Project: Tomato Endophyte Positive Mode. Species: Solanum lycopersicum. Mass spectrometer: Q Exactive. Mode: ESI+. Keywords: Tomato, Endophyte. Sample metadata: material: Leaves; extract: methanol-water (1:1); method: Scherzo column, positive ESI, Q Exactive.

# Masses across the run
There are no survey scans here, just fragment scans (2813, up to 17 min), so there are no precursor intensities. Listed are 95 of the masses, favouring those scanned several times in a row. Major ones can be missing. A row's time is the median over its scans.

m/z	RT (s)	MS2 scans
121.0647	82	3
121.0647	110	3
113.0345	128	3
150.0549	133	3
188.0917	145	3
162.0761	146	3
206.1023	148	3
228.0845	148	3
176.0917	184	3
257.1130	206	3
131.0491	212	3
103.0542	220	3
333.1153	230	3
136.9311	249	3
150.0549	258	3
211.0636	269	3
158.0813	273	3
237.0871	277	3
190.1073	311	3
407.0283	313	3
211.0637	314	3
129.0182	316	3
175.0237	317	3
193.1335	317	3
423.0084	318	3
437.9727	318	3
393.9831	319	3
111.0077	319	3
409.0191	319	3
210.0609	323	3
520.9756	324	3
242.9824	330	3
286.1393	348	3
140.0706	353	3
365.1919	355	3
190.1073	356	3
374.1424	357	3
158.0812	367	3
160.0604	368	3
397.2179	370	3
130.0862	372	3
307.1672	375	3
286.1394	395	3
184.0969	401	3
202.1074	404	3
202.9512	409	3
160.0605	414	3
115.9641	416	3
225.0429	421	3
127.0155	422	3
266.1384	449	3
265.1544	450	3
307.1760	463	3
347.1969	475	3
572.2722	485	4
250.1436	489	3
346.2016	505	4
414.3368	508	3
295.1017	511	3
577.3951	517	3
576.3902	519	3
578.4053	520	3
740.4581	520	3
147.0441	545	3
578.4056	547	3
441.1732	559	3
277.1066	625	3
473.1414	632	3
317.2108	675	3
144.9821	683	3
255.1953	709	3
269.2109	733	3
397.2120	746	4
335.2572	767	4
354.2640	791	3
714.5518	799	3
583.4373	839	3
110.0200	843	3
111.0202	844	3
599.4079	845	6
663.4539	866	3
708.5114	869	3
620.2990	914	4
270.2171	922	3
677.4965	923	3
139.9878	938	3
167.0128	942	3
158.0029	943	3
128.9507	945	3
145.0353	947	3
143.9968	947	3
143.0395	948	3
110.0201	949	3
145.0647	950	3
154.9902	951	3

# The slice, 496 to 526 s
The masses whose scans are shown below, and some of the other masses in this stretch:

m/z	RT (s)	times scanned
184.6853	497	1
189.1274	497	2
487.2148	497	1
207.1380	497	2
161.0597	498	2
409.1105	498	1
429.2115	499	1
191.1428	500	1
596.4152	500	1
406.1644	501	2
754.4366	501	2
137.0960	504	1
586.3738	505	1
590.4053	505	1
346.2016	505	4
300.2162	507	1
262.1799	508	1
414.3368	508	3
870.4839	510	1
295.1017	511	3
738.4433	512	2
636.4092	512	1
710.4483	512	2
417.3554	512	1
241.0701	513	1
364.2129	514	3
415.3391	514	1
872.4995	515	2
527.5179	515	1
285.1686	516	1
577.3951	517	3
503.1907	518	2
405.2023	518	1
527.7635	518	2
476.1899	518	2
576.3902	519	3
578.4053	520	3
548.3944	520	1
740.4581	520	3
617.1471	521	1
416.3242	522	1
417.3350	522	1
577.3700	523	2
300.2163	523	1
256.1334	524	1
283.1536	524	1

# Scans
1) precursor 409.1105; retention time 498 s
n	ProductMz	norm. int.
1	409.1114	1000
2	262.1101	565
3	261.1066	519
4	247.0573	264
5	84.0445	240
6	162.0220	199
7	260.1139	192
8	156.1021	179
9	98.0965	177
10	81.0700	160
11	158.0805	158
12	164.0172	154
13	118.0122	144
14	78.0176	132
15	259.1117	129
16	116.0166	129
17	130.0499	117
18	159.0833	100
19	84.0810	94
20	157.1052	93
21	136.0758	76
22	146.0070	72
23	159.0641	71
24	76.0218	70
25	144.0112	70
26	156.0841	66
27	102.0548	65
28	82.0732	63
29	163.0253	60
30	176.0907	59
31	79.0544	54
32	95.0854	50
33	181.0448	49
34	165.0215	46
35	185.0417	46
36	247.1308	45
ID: Mass differences fit C6H10O5 to 247.0573. Fragments with one fitting formula: 156.1021 C8H14NO2+, 136.0758 C8H10NO+, 130.0499 C5H8NO3+, 102.0548 C4H8NO2+, 98.0965 C6H12N+, 95.0854 C7H11+, 84.0810 C5H10N+, 84.0445 C4H6NO+, 81.0700 C6H9+, 79.0544 C6H7+. Often a marker: 84.0810 (lysine or pipecolate immonium), 84.0445 (glutamate or glutamine fragment); isomers are possible.

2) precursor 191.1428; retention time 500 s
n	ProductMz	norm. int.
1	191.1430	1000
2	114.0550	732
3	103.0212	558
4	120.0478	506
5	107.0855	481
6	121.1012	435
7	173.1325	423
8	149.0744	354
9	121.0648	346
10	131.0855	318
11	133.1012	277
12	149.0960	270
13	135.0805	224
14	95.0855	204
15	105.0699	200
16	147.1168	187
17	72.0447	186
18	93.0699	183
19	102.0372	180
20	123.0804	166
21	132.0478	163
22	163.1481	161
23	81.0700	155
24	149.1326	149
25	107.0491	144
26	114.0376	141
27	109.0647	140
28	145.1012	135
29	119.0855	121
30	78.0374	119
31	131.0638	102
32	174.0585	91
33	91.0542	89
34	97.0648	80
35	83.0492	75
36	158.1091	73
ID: Composition C13H19O+; not identified further.
Fragment ions: m/z 191.1430 precursor | m/z 173.1325 C13H17+ (loss of H2O) | m/z 163.1481 C12H19+ (loss of CO) | m/z 149.1326 C11H17+ (loss of C2H2O) | m/z 149.0960 C10H13O+ (loss of C3H6) | m/z 147.1168 C11H15+ (loss of C2H4O) | m/z 145.1012 C11H13+ (loss of C2H6O) | m/z 135.0805 C9H11O+ (loss of C4H8) | m/z 133.1012 C10H13+ (loss of C3H6O) | m/z 131.0855 C10H11+ (loss of C3H8O) | m/z 123.0804 C8H11O+ (loss of C5H8) | m/z 121.1012 C9H13+ (loss of C4H6O) | m/z 121.0648 C8H9O+ (loss of C5H10) | m/z 119.0855 C9H11+ (loss of C4H8O) | m/z 109.0647 C7H9O+ (loss of C6H10) | m/z 107.0855 C8H11+ (loss of C5H8O) | m/z 107.0491 C7H7O+ (loss of C6H12) | m/z 105.0699 C8H9+ (loss of C5H10O) | m/z 97.0648 C6H9O+ (loss of C7H10) | m/z 95.0855 C7H11+ (loss of C6H8O) | m/z 93.0699 C7H9+ (loss of C6H10O) | m/z 91.0542 C7H7+ (loss of C6H12O) | m/z 83.0492 C5H7O+ (loss of C8H12) | m/z 81.0700 C6H9+ (loss of C7H10O)

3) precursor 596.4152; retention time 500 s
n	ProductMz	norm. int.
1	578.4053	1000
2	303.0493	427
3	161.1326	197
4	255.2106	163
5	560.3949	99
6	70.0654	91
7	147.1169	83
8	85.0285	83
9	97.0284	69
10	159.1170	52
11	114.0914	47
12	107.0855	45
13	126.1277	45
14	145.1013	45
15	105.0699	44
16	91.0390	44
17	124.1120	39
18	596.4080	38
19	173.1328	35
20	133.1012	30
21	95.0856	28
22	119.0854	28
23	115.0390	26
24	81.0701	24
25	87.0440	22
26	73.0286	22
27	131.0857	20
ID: Ion C33H58NO8+, likely [M+H]+ of C33H57NO8; structure open. Likely class: Steroids and steroid derivatives.
Structure candidates for C33H57NO8 [M+H]+, most likely first: Jurubin, CC(CCC1(O)OC2CC3C4CCC5CC(N)CCC5(C)C4CCC3(C)C2C1C)COC1OC(CO)C(O)C(O)C1O 0.14 | CC1CCC2(NC1)OC1CC3C4CCC5CC(OC(O)C(O)C(O)C(O)C(O)CO)CCC5(C)C4CCC3(C)C1C2C (in silico) 0.09 | not listed 0.77
Fragment ions: m/z 578.4053 C33H56NO7+ (loss of H2O) | m/z 560.3949 C33H54NO6+ (loss of 2 H2O) | m/z 255.2106 C19H27+ | m/z 161.1326 C12H17+ | m/z 159.1170 C12H15+ | m/z 147.1169 C11H15+ | m/z 145.1013 C11H13+ | m/z 126.1277 C8H16N+ | m/z 114.0914 C6H12NO+ | m/z 107.0855 C8H11+ | m/z 105.0699 C8H9+ | m/z 97.0284 C5H5O2+ | m/z 91.0390 C3H7O3+ | m/z 85.0285 C4H5O2+ | m/z 70.0654 C4H8N+

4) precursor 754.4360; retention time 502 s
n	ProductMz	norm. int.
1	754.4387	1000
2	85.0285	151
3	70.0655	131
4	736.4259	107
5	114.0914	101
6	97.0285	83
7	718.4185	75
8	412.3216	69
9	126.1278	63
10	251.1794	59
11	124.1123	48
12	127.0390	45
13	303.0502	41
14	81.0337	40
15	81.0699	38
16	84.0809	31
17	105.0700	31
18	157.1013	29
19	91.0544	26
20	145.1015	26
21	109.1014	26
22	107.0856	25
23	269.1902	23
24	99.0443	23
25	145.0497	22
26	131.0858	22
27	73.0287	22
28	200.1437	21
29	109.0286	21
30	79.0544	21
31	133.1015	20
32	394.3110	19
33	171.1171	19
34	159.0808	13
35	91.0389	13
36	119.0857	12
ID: Ion C39H64NO13+, likely [M+H]+ of C39H63NO13; structure open.
Structure candidates for C39H63NO13 [M+H]+, most likely first: CC1CCC2(NC1)OC1CC3C4CC=C5CC(OC6OC(CO)C(OC7OC(CO)C(O)C(O)C7O)C(O)C6O)CCC5(C)C4CC(O)C3(C)C1C2C (in silico) 0.15 | not listed 0.85
Fragment ions: m/z 754.4387 precursor | m/z 736.4259 C39H62NO12+ (loss of H2O) | m/z 718.4185 C39H60NO11+ (loss of 2 H2O) | m/z 412.3216 C27H42NO2+ | m/z 394.3110 C27H40NO+ | m/z 303.0502 C15H11O7+ | m/z 269.1902 C19H25O+ | m/z 251.1794 C19H23+ | m/z 200.1437 C14H18N+ | m/z 171.1171 C13H15+ | m/z 159.0808 C11H11O+ | m/z 157.1013 C12H13+ | m/z 145.1015 C11H13+ | m/z 145.0497 C6H9O4+ | m/z 133.1015 C10H13+ | m/z 131.0858 C10H11+ | m/z 127.0390 C6H7O3+ | m/z 126.1278 C8H16N+ | m/z 124.1123 C8H14N+ | m/z 119.0857 C9H11+ | m/z 114.0914 C6H12NO+ | m/z 109.1014 C8H13+ | m/z 109.0286 C6H5O2+ | m/z 107.0856 C8H11+ | m/z 105.0700 C8H9+ | m/z 99.0443 C5H7O2+ | m/z 97.0285 C5H5O2+ | m/z 91.0544 C7H7+ | m/z 91.0389 C3H7O3+ | m/z 85.0285 C4H5O2+ | m/z 84.0809 C5H10N+ | m/z 81.0699 C6H9+ | m/z 81.0337 C5H5O+ | m/z 79.0544 C6H7+ | m/z 73.0287 C3H5O2+ | m/z 70.0655 C4H8N+

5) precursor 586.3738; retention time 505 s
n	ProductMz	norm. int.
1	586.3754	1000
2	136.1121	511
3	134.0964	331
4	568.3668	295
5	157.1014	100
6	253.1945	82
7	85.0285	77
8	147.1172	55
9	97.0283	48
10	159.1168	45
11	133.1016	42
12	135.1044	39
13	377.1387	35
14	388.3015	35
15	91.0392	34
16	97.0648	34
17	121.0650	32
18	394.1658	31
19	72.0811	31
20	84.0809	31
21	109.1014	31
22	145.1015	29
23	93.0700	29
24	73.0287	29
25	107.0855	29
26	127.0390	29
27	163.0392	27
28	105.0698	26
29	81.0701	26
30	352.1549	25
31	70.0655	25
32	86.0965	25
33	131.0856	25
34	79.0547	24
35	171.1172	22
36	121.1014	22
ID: Composition C34H52NO7+; not identified further. Likely class: Steroids and steroid derivatives.
Fragment ions: m/z 586.3754 precursor | m/z 388.3015 C28H38N+ (loss of C6H14O7) | m/z 253.1945 C19H25+ | m/z 171.1172 C13H15+ | m/z 163.0392 C9H7O3+ | m/z 159.1168 C12H15+ | m/z 157.1014 C12H13+ | m/z 147.1172 C11H15+ | m/z 145.1015 C11H13+ | m/z 136.1121 C9H14N+ | m/z 134.0964 C9H12N+ | m/z 133.1016 C10H13+ | m/z 131.0856 C10H11+ | m/z 127.0390 C6H7O3+ | m/z 121.1014 C9H13+ | m/z 121.0650 C8H9O+ | m/z 109.1014 C8H13+ | m/z 107.0855 C8H11+ | m/z 105.0698 C8H9+ | m/z 97.0648 C6H9O+ | m/z 97.0283 C5H5O2+ | m/z 93.0700 C7H9+ | m/z 91.0392 C3H7O3+ | m/z 86.0965 C5H12N+ | m/z 85.0285 C4H5O2+ | m/z 84.0809 C5H10N+ | m/z 81.0701 C6H9+ | m/z 79.0547 C6H7+ | m/z 73.0287 C3H5O2+ | m/z 72.0811 C4H10N+ | m/z 70.0655 C4H8N+

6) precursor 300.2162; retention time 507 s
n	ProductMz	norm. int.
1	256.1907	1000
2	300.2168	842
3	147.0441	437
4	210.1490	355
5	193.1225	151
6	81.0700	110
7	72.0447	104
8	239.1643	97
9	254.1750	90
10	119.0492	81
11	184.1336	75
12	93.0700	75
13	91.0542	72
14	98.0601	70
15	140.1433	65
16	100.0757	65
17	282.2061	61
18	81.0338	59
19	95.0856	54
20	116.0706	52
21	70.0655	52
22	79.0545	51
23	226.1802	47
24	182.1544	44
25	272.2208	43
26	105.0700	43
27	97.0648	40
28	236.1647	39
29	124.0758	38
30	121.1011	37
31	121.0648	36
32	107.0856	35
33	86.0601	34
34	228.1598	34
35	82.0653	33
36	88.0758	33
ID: Tentative composition C16H30NO4+. This spectrum alone may not be enough to confirm it.
Fragment ions: m/z 300.2168 precursor | m/z 282.2061 C16H28NO3+ (loss of H2O) | m/z 256.1907 C14H26NO3+ (loss of C2H4O) | m/z 254.1750 C14H24NO3+ (loss of C2H6O) | m/z 239.1643 C14H23O3+ (loss of C2H7NO) | m/z 226.1802 C13H24NO2+ (loss of C3H6O2) | m/z 210.1490 C12H20NO2+ (loss of C4H10O2) | m/z 184.1336 C10H18NO2+ (loss of C6H12O2) | m/z 182.1544 C11H20NO+ (loss of C5H10O3) | m/z 147.0441 C9H7O2+ | m/z 140.1433 C9H18N+ (loss of C7H12O4) | m/z 119.0492 C8H7O+ | m/z 116.0706 C5H10NO2+ (loss of C11H20O2) | m/z 105.0700 C8H9+ | m/z 100.0757 C5H10NO+ | m/z 98.0601 C5H8NO+ | m/z 95.0856 C7H11+ | m/z 93.0700 C7H9+ | m/z 91.0542 C7H7+ | m/z 81.0700 C6H9+ | m/z 81.0338 C5H5O+ | m/z 79.0545 C6H7+ | m/z 72.0447 C3H6NO+ | m/z 70.0655 C4H8N+

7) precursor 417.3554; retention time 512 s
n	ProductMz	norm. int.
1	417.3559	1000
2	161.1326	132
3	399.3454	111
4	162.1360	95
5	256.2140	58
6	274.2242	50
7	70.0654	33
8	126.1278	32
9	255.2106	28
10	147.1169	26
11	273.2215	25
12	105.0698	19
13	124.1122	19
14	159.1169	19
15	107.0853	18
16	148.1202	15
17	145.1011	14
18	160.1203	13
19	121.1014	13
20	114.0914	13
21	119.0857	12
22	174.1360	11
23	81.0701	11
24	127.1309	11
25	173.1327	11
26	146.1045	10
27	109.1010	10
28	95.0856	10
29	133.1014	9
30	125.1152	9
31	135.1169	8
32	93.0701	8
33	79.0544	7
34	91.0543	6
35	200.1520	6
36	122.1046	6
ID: [M+H]+ of C27H45NO2; best candidate, uncertain: Tomatidine, CC1CCC2(NC1)OC1CC3C4CCC5CC(O)CCC5(C)C4CCC3(C)C1C2C. What was isolated is the M+1 isotope of that ion.

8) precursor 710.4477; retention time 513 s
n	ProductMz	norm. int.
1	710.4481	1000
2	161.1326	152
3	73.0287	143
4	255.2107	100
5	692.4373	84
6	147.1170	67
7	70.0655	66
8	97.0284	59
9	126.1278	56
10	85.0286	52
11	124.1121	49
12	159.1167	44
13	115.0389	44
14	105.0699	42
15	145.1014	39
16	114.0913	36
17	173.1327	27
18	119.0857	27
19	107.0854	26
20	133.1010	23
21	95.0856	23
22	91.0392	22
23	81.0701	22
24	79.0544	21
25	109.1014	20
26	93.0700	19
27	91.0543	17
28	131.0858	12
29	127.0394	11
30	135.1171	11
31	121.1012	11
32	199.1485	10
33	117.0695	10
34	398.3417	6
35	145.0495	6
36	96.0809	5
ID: [M+H]+ of C38H63NO11; a weak lead is CC1CCC2(NC1)OC1CC3C4CCC5CC(OC6OC(CO)C(OC7OCC(O)C(O)C7O)C(O)C6O)CCC5(C)C4CCC3(C)C1C2C or something close to it.
Structure candidates for C38H63NO11 [M+H]+, most likely first: CC1CCC2(NC1)OC1CC3C4CCC5CC(OC6OC(CO)C(OC7OCC(O)C(O)C7O)C(O)C6O)CCC5(C)C4CCC3(C)C1C2C 0.33 | CC1CCC2(NC1)OC1CC3C4CCC5CC(OC6OC(CO)C(O)C(OC7OCC(O)C(O)C7O)C6O)CCC5(C)C4CCC3(C)C1C2C 0.04 | CC1CCC2(NC1)OC1CC3C4CCC5CC(OC6OC(COC7OCC(O)C(O)C7O)C(O)C(O)C6O)CCC5(C)C4CCC3(C)C1C2C 0.03 | not listed 0.60
Fragment ions: m/z 710.4481 precursor | m/z 692.4373 C38H62NO10+ (loss of H2O) | m/z 398.3417 C27H44NO+ | m/z 255.2107 C19H27+ | m/z 199.1485 C15H19+ | m/z 173.1327 C13H17+ | m/z 161.1326 C12H17+ | m/z 159.1167 C12H15+ | m/z 147.1170 C11H15+ | m/z 145.1014 C11H13+ | m/z 135.1171 C10H15+ | m/z 133.1010 C10H13+ | m/z 131.0858 C10H11+ | m/z 127.0394 C6H7O3+ | m/z 126.1278 C8H16N+ | m/z 124.1121 C8H14N+ | m/z 121.1012 C9H13+ | m/z 119.0857 C9H11+ | m/z 117.0695 C9H9+ | m/z 115.0389 C5H7O3+ | m/z 114.0913 C6H12NO+ | m/z 109.1014 C8H13+ | m/z 107.0854 C8H11+ | m/z 105.0699 C8H9+ | m/z 97.0284 C5H5O2+ | m/z 95.0856 C7H11+ | m/z 93.0700 C7H9+ | m/z 91.0543 C7H7+ | m/z 91.0392 C3H7O3+ | m/z 85.0286 C4H5O2+ | m/z 81.0701 C6H9+ | m/z 79.0544 C6H7+ | m/z 73.0287 C3H5O2+ | m/z 70.0655 C4H8N+

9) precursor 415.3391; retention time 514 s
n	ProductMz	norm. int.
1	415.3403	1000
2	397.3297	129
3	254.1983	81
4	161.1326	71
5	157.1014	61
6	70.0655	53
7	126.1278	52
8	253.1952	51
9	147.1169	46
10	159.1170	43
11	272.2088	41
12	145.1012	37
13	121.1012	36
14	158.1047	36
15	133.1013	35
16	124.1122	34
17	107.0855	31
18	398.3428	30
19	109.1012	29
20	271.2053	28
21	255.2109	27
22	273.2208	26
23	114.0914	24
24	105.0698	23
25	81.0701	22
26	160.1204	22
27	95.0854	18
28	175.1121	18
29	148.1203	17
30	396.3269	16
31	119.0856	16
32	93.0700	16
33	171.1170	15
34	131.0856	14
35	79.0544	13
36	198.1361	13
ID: Tentative composition C27H44NO2+. What was isolated is the M+1 isotope of that ion.

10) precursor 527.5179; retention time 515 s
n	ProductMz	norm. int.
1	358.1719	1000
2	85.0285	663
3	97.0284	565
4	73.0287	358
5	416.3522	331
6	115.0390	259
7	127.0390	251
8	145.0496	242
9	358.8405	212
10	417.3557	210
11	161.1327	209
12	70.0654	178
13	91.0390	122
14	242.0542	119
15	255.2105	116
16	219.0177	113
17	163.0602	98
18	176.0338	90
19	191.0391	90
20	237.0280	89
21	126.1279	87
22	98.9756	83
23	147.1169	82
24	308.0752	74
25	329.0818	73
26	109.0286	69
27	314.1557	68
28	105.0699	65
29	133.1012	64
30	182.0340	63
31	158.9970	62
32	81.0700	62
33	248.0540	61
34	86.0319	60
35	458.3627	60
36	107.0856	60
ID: Fragments with one fitting formula: 163.0602 C6H11O5+, 161.1327 C12H17+, 147.1169 C11H15+, 145.0496 C6H9O4+, 133.1012 C10H13+, 127.0390 C6H7O3+, 126.1279 C8H16N+, 115.0390 C5H7O3+, 109.0286 C6H5O2+, 107.0856 C8H11+, 105.0699 C8H9+, 97.0284 C5H5O2+, 91.0390 C3H7O3+, 85.0285 C4H5O2+, 81.0700 C6H9+, 73.0287 C3H5O2+, 70.0654 C4H8N+. Often a marker: 70.0654 (proline immonium); isomers are possible.

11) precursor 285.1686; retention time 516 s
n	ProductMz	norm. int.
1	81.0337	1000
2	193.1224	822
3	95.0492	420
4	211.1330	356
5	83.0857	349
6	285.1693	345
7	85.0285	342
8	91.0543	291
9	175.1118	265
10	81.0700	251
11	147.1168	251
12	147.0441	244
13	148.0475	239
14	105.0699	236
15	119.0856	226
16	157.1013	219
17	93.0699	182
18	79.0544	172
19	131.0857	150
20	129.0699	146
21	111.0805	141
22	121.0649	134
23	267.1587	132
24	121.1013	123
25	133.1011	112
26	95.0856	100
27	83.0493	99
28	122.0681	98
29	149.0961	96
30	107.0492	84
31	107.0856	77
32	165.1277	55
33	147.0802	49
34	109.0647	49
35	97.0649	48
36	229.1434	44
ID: Ion C15H25O5+, likely [M+H]+ of C15H24O5; structure open.
Structure candidates for C15H24O5 [M+H]+, most likely first: O=C(CCCCCCCc1ccco1)OCC(O)CO (in silico) 0.11 | CCC=CCC1C(=O)CCC1CC(=O)OCC(O)CO 0.10 | not listed 0.79
Fragment ions: m/z 285.1693 precursor | m/z 267.1587 C15H23O4+ (loss of H2O) | m/z 229.1434 C12H21O4+ (loss of C3H4O) | m/z 211.1330 C12H19O3+ (loss of C3H6O2) | m/z 193.1224 C12H17O2+ (loss of C3H8O3) | m/z 175.1118 C12H15O+ | m/z 165.1277 C11H17O+ (loss of C4H8O4) | m/z 157.1013 C12H13+ | m/z 149.0961 C10H13O+ (loss of C5H12O4) | m/z 147.1168 C11H15+ (loss of C4H10O5) | m/z 147.0802 C10H11O+ | m/z 147.0441 C9H7O2+ | m/z 133.1011 C10H13+ (loss of C5H12O5) | m/z 131.0857 C10H11+ | m/z 129.0699 C10H9+ | m/z 121.1013 C9H13+ (loss of C6H12O5) | m/z 121.0649 C8H9O+ (loss of C7H16O4) | m/z 119.0856 C9H11+ (loss of C6H14O5) | m/z 111.0805 C7H11O+ (loss of C8H14O4) | m/z 109.0647 C7H9O+ (loss of C8H16O4) | m/z 107.0856 C8H11+ (loss of C7H14O5) | m/z 107.0492 C7H7O+ (loss of C8H18O4) | m/z 105.0699 C8H9+ (loss of C7H16O5) | m/z 97.0649 C6H9O+ (loss of C9H16O4) | m/z 95.0856 C7H11+ (loss of C8H14O5) | m/z 95.0492 C6H7O+ (loss of C9H18O4) | m/z 93.0699 C7H9+ (loss of C8H16O5) | m/z 91.0543 C7H7+ (loss of C8H18O5) | m/z 85.0285 C4H5O2+ | m/z 83.0857 C6H11+ | m/z 83.0493 C5H7O+ | m/z 81.0700 C6H9+ | m/z 81.0337 C5H5O+ | m/z 79.0544 C6H7+

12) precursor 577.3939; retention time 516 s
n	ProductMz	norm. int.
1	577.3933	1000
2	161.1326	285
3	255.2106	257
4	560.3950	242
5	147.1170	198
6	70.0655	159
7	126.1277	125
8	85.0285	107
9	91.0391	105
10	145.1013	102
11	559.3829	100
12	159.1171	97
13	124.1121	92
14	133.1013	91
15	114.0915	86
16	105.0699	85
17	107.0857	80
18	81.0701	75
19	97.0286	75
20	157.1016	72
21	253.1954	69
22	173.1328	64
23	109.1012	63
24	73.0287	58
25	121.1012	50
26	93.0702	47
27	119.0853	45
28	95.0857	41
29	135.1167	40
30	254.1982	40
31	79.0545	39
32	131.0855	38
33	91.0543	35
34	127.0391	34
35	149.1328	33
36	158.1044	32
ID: [M+H]+ of C33H53NO7; a weak lead is 3beta-{O-glucopyranosyloxy}-22alphaN-spirosol-5-ene, CC1CCC2(NC1)OC1CC3C4CC=C5CC(OC6OC(CO)C(O)C(O)C6O)CCC5(C)C4CCC3(C)C1C2C or something close to it. What was isolated is the M+1 isotope of that ion.

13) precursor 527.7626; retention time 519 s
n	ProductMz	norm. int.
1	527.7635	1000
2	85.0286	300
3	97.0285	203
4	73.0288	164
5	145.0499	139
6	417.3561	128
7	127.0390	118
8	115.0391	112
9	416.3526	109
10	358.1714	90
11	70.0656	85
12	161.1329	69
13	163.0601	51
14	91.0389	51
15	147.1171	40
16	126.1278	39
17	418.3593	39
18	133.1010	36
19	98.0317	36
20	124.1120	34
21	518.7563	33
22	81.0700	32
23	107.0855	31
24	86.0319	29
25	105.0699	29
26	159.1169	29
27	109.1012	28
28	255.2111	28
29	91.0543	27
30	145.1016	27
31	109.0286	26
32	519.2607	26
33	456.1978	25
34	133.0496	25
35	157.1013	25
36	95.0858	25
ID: Fragments with one fitting formula: 161.1329 C12H17+, 159.1169 C12H15+, 157.1013 C12H13+, 147.1171 C11H15+, 145.1016 C11H13+, 133.1010 C10H13+, 133.0496 C5H9O4+, 127.0390 C6H7O3+, 126.1278 C8H16N+, 124.1120 C8H14N+, 115.0391 C5H7O3+, 109.1012 C8H13+, 109.0286 C6H5O2+, 107.0855 C8H11+, 105.0699 C8H9+, 97.0285 C5H5O2+, 95.0858 C7H11+, 91.0543 C7H7+, 91.0389 C3H7O3+, 85.0286 C4H5O2+, 81.0700 C6H9+, 73.0288 C3H5O2+, 70.0656 C4H8N+. Often a marker: 70.0656 (proline immonium); isomers are possible.

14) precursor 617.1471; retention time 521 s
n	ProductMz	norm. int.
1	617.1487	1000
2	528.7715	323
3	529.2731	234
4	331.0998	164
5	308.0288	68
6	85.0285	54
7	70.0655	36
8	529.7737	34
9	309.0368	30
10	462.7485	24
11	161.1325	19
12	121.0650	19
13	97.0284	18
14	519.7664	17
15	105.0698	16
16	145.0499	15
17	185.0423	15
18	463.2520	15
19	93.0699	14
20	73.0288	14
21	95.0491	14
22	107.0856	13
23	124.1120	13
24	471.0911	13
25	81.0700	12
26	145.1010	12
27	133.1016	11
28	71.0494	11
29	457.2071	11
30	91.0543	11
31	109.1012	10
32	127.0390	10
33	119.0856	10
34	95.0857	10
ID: Fragments with one fitting formula: 161.1325 C12H17+, 121.0650 C8H9O+, 105.0698 C8H9+, 97.0284 C5H5O2+, 85.0285 C4H5O2+, 70.0655 C4H8N+.

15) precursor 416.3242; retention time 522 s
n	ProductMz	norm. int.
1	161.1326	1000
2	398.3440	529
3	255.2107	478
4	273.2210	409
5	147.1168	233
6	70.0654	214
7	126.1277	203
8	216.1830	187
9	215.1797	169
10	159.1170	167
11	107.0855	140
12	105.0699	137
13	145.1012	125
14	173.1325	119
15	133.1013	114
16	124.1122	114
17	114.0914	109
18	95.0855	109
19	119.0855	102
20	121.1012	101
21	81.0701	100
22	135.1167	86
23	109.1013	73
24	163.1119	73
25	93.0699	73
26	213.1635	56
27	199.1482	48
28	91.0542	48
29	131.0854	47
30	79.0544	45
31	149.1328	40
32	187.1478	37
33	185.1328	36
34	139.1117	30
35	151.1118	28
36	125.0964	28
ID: Fragments with one fitting formula: 173.1325 C13H17+, 163.1119 C11H15O+, 161.1326 C12H17+, 159.1170 C12H15+, 147.1168 C11H15+, 145.1012 C11H13+, 135.1167 C10H15+, 133.1013 C10H13+, 126.1277 C8H16N+, 124.1122 C8H14N+, 121.1012 C9H13+, 119.0855 C9H11+, 114.0914 C6H12NO+, 109.1013 C8H13+, 107.0855 C8H11+, 105.0699 C8H9+, 95.0855 C7H11+, 93.0699 C7H9+, 81.0701 C6H9+, 70.0654 C4H8N+. Often a marker: 70.0654 (proline immonium); isomers are possible.

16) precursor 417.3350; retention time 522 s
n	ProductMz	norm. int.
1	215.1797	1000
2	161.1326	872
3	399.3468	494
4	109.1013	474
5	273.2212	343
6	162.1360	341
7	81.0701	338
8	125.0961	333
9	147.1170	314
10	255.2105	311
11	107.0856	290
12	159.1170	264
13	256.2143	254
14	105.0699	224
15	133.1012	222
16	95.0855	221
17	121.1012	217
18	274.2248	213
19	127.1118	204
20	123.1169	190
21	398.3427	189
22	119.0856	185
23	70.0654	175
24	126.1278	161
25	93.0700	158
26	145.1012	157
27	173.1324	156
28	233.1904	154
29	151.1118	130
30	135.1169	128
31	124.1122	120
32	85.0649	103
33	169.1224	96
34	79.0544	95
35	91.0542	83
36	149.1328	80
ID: Fragments with one fitting formula: 173.1324 C13H17+, 169.1224 C10H17O2+, 161.1326 C12H17+, 159.1170 C12H15+, 151.1118 C10H15O+, 149.1328 C11H17+, 147.1170 C11H15+, 145.1012 C11H13+, 135.1169 C10H15+, 133.1012 C10H13+, 127.1118 C8H15O+, 126.1278 C8H16N+, 125.0961 C8H13O+, 124.1122 C8H14N+, 123.1169 C9H15+, 121.1012 C9H13+, 119.0856 C9H11+, 109.1013 C8H13+, 107.0856 C8H11+, 105.0699 C8H9+, 95.0855 C7H11+, 93.0700 C7H9+, 91.0542 C7H7+, 85.0649 C5H9O+, 81.0701 C6H9+, 79.0544 C6H7+, 70.0654 C4H8N+. Often a marker: 70.0654 (proline immonium); isomers are possible.

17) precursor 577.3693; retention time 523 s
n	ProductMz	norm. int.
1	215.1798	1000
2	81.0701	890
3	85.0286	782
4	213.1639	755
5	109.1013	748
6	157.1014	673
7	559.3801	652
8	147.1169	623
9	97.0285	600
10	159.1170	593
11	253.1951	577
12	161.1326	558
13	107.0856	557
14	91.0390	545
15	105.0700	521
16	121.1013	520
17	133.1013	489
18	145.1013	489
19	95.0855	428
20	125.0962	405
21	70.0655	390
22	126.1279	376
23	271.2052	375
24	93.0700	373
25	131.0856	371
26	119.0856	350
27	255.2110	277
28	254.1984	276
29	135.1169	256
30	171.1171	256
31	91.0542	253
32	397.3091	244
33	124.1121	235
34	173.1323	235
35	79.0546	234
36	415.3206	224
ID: Fragments with one fitting formula: 173.1323 C13H17+, 171.1171 C13H15+, 161.1326 C12H17+, 159.1170 C12H15+, 157.1014 C12H13+, 147.1169 C11H15+, 145.1013 C11H13+, 135.1169 C10H15+, 133.1013 C10H13+, 131.0856 C10H11+, 126.1279 C8H16N+, 125.0962 C8H13O+, 124.1121 C8H14N+, 121.1013 C9H13+, 119.0856 C9H11+, 109.1013 C8H13+, 107.0856 C8H11+, 105.0700 C8H9+, 97.0285 C5H5O2+, 95.0855 C7H11+, 93.0700 C7H9+, 91.0542 C7H7+, 91.0390 C3H7O3+, 85.0286 C4H5O2+, 81.0701 C6H9+, 79.0546 C6H7+, 70.0655 C4H8N+. Often a marker: 91.0542 (benzyl or tropylium), 70.0655 (proline immonium); isomers are possible. Candidate ion formulas, none certain: C28H53N2O10+, score 0.42.

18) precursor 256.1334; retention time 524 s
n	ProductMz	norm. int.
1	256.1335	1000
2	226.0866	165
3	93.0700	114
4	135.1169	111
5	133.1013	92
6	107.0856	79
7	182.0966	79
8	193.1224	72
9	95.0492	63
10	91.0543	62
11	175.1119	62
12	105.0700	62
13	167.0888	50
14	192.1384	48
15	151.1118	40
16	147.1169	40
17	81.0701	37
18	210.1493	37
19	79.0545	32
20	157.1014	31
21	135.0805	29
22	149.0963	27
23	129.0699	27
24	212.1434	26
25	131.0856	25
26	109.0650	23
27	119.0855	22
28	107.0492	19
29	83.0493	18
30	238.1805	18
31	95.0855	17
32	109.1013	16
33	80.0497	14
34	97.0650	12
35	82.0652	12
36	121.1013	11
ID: Tentative composition C16H18NO2+.
Fragment ions: m/z 256.1335 precursor | m/z 226.0866 C14H12NO2+ (loss of C2H6) | m/z 212.1434 C15H18N+ (loss of CO2) | m/z 182.0966 C13H12N+ (loss of C3H6O2) | m/z 175.1119 C12H15O+ (loss of C4H3NO) | m/z 157.1014 C12H13+ (loss of C4H5NO2) | m/z 151.1118 C10H15O+ (loss of C6H3NO) | m/z 149.0963 C10H13O+ (loss of C6H5NO) | m/z 147.1169 C11H15+ (loss of C5H3NO2) | m/z 135.1169 C10H15+ (loss of C6H3NO2) | m/z 135.0805 C9H11O+ (loss of C7H7NO) | m/z 133.1013 C10H13+ (loss of C6H5NO2) | m/z 131.0856 C10H11+ (loss of C6H7NO2) | m/z 129.0699 C10H9+ (loss of C6H9NO2) | m/z 121.1013 C9H13+ (loss of C7H5NO2) | m/z 119.0855 C9H11+ (loss of C7H7NO2) | m/z 109.1013 C8H13+ (loss of C8H5NO2) | m/z 109.0650 C7H9O+ (loss of C9H9NO) | m/z 107.0856 C8H11+ (loss of C8H7NO2) | m/z 107.0492 C7H7O+ (loss of C9H11NO) | m/z 105.0700 C8H9+ (loss of C8H9NO2) | m/z 97.0650 C6H9O+ (loss of C10H9NO) | m/z 95.0855 C7H11+ (loss of C9H7NO2) | m/z 95.0492 C6H7O+ (loss of C10H11NO) | m/z 93.0700 C7H9+ (loss of C9H9NO2) | m/z 91.0543 C7H7+ (loss of C9H11NO2) | m/z 83.0493 C5H7O+ (loss of C11H11NO) | m/z 82.0652 C5H8N+ (loss of C11H10O2) | m/z 81.0701 C6H9+ (loss of C10H9NO2) | m/z 80.0497 C5H6N+ (loss of C11H12O2) | m/z 79.0545 C6H7+ (loss of C10H11NO2)

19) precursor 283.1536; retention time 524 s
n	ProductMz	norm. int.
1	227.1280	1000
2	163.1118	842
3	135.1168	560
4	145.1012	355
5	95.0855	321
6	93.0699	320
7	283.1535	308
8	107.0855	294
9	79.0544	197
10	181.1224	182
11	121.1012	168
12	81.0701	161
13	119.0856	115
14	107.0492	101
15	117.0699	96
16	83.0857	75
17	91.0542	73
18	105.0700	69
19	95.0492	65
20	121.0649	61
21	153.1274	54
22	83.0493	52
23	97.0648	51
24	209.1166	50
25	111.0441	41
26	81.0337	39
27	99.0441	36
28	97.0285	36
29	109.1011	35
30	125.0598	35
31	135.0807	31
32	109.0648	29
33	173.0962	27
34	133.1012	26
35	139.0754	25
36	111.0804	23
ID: Ion C15H23O5+, likely [M+H]+ of C15H22O5; structure open.
Fragment ions: m/z 283.1535 precursor | m/z 227.1280 C12H19O4+ (loss of C3H4O) | m/z 209.1166 C12H17O3+ (loss of C3H6O2) | m/z 181.1224 C11H17O2+ (loss of C4H6O3) | m/z 163.1118 C11H15O+ (loss of C4H8O4) | m/z 153.1274 C10H17O+ (loss of C5H6O4) | m/z 145.1012 C11H13+ (loss of C4H10O5) | m/z 135.1168 C10H15+ (loss of C5H8O5) | m/z 121.1012 C9H13+ (loss of C6H10O5) | m/z 121.0649 C8H9O+ (loss of C7H14O4) | m/z 119.0856 C9H11+ (loss of C6H12O5) | m/z 117.0699 C9H9+ (loss of C6H14O5) | m/z 111.0441 C6H7O2+ (loss of C9H16O3) | m/z 107.0855 C8H11+ (loss of C7H12O5) | m/z 107.0492 C7H7O+ (loss of C8H16O4) | m/z 105.0700 C8H9+ (loss of C7H14O5) | m/z 97.0648 C6H9O+ (loss of C9H14O4) | m/z 95.0855 C7H11+ (loss of C8H12O5) | m/z 95.0492 C6H7O+ (loss of C9H16O4) | m/z 93.0699 C7H9+ (loss of C8H14O5) | m/z 91.0542 C7H7+ (loss of C8H16O5) | m/z 83.0857 C6H11+ | m/z 83.0493 C5H7O+ | m/z 81.0701 C6H9+ | m/z 79.0544 C6H7+

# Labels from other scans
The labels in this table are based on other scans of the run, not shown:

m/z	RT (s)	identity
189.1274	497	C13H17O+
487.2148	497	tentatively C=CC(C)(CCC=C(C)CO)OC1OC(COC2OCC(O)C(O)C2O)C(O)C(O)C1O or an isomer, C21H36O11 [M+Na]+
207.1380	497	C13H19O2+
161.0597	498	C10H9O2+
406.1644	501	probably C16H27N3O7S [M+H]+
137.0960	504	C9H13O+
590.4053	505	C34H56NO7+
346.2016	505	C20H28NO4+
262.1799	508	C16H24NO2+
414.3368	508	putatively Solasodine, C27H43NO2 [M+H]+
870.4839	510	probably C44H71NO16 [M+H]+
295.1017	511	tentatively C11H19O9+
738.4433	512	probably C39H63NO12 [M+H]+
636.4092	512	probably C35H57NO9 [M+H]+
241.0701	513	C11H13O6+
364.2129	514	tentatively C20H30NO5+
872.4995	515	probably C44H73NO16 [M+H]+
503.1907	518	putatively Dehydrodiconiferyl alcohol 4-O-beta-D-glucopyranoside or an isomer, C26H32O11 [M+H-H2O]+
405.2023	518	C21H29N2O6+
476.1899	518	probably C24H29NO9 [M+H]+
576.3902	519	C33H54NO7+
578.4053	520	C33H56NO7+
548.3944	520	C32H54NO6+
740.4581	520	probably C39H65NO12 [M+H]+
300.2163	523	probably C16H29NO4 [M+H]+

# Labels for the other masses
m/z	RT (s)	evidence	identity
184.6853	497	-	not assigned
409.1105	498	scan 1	not assigned
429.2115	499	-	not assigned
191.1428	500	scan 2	C13H19O+
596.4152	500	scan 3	probably C33H57NO8 [M+H]+
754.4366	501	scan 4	probably C39H63NO13 [M+H]+
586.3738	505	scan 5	C34H52NO7+
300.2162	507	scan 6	tentatively C16H30NO4+
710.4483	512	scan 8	tentatively CC1CCC2(NC1)OC1CC3C4CCC5CC(OC6OC(CO)C(OC7OCC(O)C(O)C7O)C(O)C6O)CCC5(C)C4CCC3(C)C1C2C or an isomer, C38H63NO11 [M+H]+
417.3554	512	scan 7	perhaps an isotope peak of C27H46NO2+
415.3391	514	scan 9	perhaps an isotope peak of C27H44NO2+
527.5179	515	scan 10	not assigned
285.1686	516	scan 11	probably C15H24O5 [M+H]+
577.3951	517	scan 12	perhaps an isotope peak of C33H54NO7+
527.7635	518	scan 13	not assigned
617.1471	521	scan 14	not assigned
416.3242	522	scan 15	not assigned
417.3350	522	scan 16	not assigned
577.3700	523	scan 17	not assigned
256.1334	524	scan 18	tentatively C16H18NO2+
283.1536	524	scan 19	probably C15H22O5 [M+H]+